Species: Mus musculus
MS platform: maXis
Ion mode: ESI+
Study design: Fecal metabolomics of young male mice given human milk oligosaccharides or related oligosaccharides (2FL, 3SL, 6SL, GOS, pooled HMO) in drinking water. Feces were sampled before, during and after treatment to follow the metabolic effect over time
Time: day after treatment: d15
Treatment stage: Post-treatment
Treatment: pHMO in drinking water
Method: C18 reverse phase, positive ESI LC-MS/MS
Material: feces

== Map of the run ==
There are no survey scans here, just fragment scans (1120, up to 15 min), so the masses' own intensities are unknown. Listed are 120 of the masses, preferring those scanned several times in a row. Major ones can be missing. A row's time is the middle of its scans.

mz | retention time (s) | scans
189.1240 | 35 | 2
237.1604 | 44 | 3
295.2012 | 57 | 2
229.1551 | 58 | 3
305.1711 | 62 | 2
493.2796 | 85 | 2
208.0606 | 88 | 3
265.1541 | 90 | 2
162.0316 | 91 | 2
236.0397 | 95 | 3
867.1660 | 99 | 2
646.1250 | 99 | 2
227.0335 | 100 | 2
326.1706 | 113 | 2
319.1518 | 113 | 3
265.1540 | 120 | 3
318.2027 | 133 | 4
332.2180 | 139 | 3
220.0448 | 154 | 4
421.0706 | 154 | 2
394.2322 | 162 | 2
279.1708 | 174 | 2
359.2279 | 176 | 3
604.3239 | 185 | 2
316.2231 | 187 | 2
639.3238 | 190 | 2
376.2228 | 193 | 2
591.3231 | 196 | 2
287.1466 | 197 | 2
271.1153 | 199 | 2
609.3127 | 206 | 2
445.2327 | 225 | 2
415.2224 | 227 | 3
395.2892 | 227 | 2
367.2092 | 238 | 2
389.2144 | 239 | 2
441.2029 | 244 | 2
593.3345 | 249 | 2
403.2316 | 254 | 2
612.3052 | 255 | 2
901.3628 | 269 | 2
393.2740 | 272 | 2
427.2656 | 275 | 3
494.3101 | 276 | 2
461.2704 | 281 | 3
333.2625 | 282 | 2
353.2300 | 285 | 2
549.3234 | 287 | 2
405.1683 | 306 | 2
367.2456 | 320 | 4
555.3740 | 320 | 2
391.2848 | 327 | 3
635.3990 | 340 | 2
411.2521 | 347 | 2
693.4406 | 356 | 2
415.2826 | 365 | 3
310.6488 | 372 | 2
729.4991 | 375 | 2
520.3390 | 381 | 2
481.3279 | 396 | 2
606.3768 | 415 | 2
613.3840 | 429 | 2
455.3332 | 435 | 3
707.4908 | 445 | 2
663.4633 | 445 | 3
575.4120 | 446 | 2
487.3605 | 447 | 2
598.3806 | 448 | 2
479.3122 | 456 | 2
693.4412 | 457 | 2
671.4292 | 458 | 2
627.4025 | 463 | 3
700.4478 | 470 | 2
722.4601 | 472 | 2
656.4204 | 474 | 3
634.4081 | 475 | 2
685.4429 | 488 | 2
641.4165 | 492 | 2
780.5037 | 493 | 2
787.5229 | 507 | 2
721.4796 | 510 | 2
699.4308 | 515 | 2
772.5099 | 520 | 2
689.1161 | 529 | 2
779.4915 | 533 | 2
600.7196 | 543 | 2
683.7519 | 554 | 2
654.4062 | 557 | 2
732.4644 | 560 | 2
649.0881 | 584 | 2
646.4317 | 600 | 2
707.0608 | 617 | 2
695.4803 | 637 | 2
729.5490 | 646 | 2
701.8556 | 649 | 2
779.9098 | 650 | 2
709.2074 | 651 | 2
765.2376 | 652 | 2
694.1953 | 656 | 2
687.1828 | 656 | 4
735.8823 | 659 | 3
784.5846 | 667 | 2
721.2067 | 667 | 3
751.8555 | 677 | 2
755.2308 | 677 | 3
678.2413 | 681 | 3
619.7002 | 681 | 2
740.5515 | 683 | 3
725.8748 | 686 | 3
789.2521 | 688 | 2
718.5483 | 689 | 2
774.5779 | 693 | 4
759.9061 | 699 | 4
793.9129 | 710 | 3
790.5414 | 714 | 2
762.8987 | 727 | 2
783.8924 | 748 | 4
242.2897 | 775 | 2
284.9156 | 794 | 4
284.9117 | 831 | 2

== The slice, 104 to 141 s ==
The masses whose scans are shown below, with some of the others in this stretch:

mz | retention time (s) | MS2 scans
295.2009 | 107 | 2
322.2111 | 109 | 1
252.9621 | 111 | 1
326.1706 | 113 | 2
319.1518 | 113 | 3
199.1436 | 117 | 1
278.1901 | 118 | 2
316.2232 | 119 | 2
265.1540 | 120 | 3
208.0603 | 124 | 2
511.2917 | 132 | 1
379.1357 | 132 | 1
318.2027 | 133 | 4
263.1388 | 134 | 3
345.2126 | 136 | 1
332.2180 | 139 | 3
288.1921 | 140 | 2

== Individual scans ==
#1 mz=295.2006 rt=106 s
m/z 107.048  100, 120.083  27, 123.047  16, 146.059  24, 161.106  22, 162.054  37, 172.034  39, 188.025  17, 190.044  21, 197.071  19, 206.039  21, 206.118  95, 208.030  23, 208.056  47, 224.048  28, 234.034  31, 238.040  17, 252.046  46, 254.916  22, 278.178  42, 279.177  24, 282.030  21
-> Tentative composition C16H27N2O3+. Some main peaks are unassigned, so the spectrum may be mixed.

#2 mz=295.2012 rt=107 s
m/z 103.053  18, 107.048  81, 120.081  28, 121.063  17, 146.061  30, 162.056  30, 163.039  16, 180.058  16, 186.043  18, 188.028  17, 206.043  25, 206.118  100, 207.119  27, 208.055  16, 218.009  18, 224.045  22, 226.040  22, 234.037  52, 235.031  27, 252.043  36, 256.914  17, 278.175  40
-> Ion C16H27N2O3+, likely [M+H]+ of C16H26N2O3; structure open. Some main peaks are unassigned, so the spectrum may be mixed.

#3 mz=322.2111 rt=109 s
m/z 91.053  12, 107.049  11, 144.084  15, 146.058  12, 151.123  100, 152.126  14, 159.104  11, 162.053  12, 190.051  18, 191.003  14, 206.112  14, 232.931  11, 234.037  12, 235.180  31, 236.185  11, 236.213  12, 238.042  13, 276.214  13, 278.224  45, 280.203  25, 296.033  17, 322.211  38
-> Tentative composition C17H28N3O3+. A better scan would help confirm this.
Ranked candidates for C17H27N3O3 [M+H]+:
CC(=O)NC(CCCCNCCCCc1cccnc1)C(=O)O (in silico) (0.10)
other (0.90)
Assigned peaks:
91.053 C7H7+
107.049 C7H7O+
151.123 C9H15N2+
162.053 C9H8NO2+
235.180 C14H23N2O+ (loss of C3H5NO2)
278.224 C16H28N3O+ (loss of CO2)
280.203 C15H26N3O2+ (loss of C2H2O)
322.211 C17H28N3O3+ precursor

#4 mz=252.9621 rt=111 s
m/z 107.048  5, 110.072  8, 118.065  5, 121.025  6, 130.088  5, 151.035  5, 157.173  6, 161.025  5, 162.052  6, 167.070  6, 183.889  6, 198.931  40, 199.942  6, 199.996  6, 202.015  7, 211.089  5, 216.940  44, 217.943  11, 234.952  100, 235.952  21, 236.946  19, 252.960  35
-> Reads as inorganic or metal-containing ion.

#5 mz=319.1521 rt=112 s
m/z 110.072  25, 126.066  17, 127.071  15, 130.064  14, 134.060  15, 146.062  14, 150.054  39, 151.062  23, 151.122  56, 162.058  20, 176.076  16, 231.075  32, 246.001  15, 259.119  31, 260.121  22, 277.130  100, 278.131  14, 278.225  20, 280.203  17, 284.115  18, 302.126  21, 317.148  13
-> Tentative composition C14H19N6O3+. A better scan would help confirm this.
Assigned peaks:
110.072 C5H8N3+
126.066 C5H8N3O+
130.064 C9H8N+
134.060 C8H8NO+
151.062 C6H7N4O+
151.122 C9H15N2+
259.119 C13H15N4O2+ (loss of CH4N2O)
277.130 C13H17N4O3+ (loss of CH2N2)
284.115 C14H14N5O2+ (loss of H2O + NH3)
302.126 C14H16N5O3+ (loss of NH3)

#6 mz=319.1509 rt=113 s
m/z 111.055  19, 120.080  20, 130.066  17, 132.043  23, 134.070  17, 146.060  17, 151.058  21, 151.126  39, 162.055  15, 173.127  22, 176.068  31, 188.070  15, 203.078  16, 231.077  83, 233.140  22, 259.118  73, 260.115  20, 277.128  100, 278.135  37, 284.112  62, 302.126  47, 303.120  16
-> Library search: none. Tentative formulas, best first: C14H19N6O3+ 0.28. Mass differences fit H2O + NH3 to 284.112. By mass alone: 130.066 C9H8N+, 111.055 C5H7N2O+. Often a marker: 130.066 (indole methylene); isomers are possible.

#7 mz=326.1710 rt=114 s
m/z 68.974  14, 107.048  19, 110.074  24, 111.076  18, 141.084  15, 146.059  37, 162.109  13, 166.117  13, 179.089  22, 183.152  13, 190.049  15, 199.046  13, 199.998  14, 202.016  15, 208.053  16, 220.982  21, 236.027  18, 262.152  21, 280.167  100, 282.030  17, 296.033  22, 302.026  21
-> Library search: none. Tentative formulas, best first: C15H24N3O5+ 0.30. Mass differences fit CH2O2 to 280.167.

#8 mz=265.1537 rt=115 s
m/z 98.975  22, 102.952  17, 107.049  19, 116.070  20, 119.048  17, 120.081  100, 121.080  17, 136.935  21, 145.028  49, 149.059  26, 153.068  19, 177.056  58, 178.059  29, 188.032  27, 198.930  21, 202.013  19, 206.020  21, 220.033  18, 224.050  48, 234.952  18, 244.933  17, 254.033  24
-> The ion is C14H21N2O3+. A better scan would help confirm this. Some main peaks are unassigned, so the spectrum may be mixed.

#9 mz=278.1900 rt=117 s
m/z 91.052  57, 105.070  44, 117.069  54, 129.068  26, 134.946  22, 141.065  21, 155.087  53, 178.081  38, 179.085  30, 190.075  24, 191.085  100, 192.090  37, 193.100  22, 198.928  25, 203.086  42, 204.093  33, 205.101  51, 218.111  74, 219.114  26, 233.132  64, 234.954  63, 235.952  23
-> The ion is C20H24N+. A better scan would help confirm this. Some main peaks are unassigned, so the spectrum may be mixed.

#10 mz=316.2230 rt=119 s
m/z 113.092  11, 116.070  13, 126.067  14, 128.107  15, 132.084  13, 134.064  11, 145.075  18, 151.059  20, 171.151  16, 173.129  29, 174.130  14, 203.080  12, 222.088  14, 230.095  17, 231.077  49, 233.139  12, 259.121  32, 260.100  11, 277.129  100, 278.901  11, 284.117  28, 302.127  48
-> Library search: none. Formula: undetermined. By mass alone: 116.070 C5H10NO2+.

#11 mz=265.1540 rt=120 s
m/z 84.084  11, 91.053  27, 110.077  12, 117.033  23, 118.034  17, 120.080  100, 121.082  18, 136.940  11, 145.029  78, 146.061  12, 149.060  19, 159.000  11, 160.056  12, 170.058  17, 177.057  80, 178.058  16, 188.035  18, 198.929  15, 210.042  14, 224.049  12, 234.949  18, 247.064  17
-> Tentative composition C14H21N2O3+. Some main peaks are unassigned, so the spectrum may be mixed.

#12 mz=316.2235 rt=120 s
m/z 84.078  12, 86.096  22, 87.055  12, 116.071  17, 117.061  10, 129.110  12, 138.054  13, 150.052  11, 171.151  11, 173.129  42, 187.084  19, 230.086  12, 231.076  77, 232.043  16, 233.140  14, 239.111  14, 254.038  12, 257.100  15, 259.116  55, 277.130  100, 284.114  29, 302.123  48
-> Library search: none. Formula: undetermined. By mass alone: 116.071 C5H10NO2+, 87.055 C3H7N2O+, 86.096 C5H12N+. Often a marker: 86.096 (leucine or isoleucine immonium); isomers are possible.

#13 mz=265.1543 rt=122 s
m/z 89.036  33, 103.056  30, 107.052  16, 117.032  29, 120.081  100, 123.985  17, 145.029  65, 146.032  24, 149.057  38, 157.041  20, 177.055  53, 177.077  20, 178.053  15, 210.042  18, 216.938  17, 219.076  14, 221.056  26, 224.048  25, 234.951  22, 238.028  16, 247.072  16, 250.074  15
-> Ion C14H21N2O3+, likely [M+H]+ of C14H20N2O3; structure open. Some main peaks are unassigned, so the spectrum may be mixed.

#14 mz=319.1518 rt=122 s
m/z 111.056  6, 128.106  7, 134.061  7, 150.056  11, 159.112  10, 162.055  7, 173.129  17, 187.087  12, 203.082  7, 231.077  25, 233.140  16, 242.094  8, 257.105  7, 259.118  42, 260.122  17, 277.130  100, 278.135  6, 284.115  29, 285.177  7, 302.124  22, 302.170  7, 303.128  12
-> Tentative composition C14H19N6O3+.
Assigned peaks:
111.056 C5H7N2O+
128.106 C7H14NO+
134.061 C8H8NO+
159.112 C7H15N2O2+
162.055 C9H8NO2+
187.087 C11H11N2O+
203.082 C11H11N2O2+
231.077 C12H11N2O3+ (loss of C2H8N4)
233.140 C12H17N4O+ (loss of C2H2N2O2)
242.094 C13H12N3O2+ (loss of CH7N3O)
257.105 C13H13N4O2+ (loss of CH6N2O)
259.118 C13H15N4O2+ (loss of CH4N2O)
277.130 C13H17N4O3+ (loss of CH2N2)
284.115 C14H14N5O2+ (loss of H2O + NH3)
302.124 C14H16N5O3+ (loss of NH3)

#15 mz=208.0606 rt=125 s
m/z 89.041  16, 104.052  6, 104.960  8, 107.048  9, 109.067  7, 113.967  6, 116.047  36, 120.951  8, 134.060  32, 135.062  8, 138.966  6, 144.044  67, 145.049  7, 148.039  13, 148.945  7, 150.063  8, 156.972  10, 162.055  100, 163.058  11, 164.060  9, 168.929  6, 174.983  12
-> The ion is C10H10NO4+. A better scan would help confirm this.
Assigned peaks:
134.060 C8H8NO+ (loss of C2H2O3)
144.044 C9H6NO+ (loss of CH2O2 + H2O)
148.039 C8H6NO2+ (loss of C2H4O2)
162.055 C9H8NO2+ (loss of CH2O2)

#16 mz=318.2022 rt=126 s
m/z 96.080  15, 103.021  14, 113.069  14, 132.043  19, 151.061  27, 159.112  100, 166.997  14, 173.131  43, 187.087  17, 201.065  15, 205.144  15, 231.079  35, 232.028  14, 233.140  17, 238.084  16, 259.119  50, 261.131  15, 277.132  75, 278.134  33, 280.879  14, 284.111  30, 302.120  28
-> Tentative composition C14H28N3O5+. A better scan would help confirm this. Some main peaks are unassigned, so the spectrum may be mixed.

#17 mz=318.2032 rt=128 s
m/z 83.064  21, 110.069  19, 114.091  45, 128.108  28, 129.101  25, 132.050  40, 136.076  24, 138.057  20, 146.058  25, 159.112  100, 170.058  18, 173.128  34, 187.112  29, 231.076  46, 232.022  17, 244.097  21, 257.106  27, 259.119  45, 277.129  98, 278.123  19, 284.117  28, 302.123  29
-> Tentative composition C14H28N3O5+. A better scan would help confirm this. Some main peaks are unassigned, so the spectrum may be mixed.

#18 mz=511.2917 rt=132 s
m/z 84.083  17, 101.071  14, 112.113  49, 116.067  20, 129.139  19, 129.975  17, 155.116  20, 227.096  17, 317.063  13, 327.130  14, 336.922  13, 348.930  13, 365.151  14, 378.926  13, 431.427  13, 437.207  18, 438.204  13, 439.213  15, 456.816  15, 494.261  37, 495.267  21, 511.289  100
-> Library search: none. Formula: undetermined. By mass alone: 129.139 C7H17N2+, 112.113 C7H14N+, 101.071 C4H9N2O+.

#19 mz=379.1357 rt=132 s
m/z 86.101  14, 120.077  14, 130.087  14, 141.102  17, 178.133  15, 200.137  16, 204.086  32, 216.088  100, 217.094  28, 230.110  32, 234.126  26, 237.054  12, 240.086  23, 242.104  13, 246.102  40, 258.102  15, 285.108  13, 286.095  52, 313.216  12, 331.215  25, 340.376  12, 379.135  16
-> Tentative composition C17H24NaO8+. The call may need more than this one scan. Some main peaks are unassigned, so the spectrum may be mixed.

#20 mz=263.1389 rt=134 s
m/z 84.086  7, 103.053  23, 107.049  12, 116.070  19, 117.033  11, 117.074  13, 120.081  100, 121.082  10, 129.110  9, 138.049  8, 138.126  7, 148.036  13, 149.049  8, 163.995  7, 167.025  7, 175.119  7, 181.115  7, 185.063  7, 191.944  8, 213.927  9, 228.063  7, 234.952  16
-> Ion C14H19N2O3+, likely [M+H]+ of C14H18N2O3; structure open. Likely class: Carboxylic acids and derivatives.
Assigned peaks:
103.053 C8H7+
107.049 C7H7O+
116.070 C5H10NO2+
117.033 C8H5O+
120.081 C8H10N+
138.126 C9H16N+

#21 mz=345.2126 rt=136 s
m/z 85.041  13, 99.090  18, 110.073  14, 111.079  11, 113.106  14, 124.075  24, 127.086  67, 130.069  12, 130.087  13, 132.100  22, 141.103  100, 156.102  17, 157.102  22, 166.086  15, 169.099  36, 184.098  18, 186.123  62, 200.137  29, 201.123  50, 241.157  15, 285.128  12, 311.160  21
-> Ion C15H29N4O5+, likely [M+H]+ of C15H28N4O5; structure open. A better scan would help confirm this.
Ranked candidates for C15H28N4O5 [M+H]+:
Asn-Val-Leu, CC(C)CC(NC(=O)C(NC(=O)C(N)CC(N)=O)C(C)C)C(=O)O (0.17)
Asn-Val-Ile, CCC(C)C(NC(=O)C(NC(=O)C(N)CC(N)=O)C(C)C)C(=O)O (0.05)
other (0.78)
Assigned peaks:
85.041 C3H5N2O+
124.075 C7H10NO+
127.086 C6H11N2O+
130.087 C6H12NO2+
141.103 C7H13N2O+
156.102 C8H14NO2+
157.102 C12H13+
166.086 C9H12NO2+
186.123 C8H16N3O2+
201.123 C9H17N2O3+

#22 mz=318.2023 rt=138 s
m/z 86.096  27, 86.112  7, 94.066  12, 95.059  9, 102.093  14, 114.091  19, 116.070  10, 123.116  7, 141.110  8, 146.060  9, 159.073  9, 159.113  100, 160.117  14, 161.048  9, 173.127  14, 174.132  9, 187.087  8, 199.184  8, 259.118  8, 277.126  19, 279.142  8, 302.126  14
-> Tentative composition C14H28N3O5+.
Ranked candidates for C14H27N3O5 [M+H]+:
Ser-Val-Leu, CC(C)CC(NC(=O)C(NC(=O)C(N)CO)C(C)C)C(=O)O (0.05)
Leu-Ser-Val, CC(C)CC(N)C(=O)NC(CO)C(=O)NC(C(=O)O)C(C)C (0.04)
Ser-Val-Ile, CCC(C)C(NC(=O)C(NC(=O)C(N)CO)C(C)C)C(=O)O (0.04)
other (0.87)
Assigned peaks:
86.096 C5H12N+
94.066 C6H8N+
95.059 C5H7N2+
114.091 C6H12NO+
116.070 C5H10NO2+
123.116 C9H15+
146.060 C9H8NO+
159.113 C7H15N2O2+
173.127 C8H17N2O2+
187.087 C11H11N2O+

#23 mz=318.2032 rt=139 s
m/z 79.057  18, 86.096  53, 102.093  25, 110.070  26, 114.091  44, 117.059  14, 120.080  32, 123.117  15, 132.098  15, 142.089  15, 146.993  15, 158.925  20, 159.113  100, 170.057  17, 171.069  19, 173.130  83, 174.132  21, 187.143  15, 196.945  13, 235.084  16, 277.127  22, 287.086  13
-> Tentative composition C14H28N3O5+. A better scan would help confirm this. Some main peaks are unassigned, so the spectrum may be mixed.

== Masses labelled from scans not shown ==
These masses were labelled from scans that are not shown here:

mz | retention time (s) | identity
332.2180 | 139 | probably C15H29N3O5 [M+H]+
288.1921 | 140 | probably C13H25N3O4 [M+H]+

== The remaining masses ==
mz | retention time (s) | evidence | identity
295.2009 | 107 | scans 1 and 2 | probably C16H26N2O3 [M+H]+ (the spectrum may be mixed)
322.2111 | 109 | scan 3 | tentatively C17H28N3O3+
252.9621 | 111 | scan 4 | probably an inorganic or metal-containing ion
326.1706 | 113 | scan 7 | unknown
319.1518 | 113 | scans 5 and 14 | tentatively C14H19N6O3+
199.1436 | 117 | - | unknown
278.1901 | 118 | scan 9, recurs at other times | probably C20H24N+ (the spectrum may be mixed) (perhaps background, or a peak's tail)
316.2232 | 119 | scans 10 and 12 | unknown
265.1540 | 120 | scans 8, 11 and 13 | probably C14H20N2O3 [M+H]+ (the spectrum may be mixed)
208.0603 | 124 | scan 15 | probably C10H10NO4+
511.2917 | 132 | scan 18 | unknown
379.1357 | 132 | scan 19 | tentatively C17H24NaO8+ (the spectrum may be mixed)
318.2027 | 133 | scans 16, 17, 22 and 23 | tentatively C14H28N3O5+ (the spectrum may be mixed)
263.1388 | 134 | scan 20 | probably C14H18N2O3 [M+H]+
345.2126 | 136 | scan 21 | probably C15H28N4O5 [M+H]+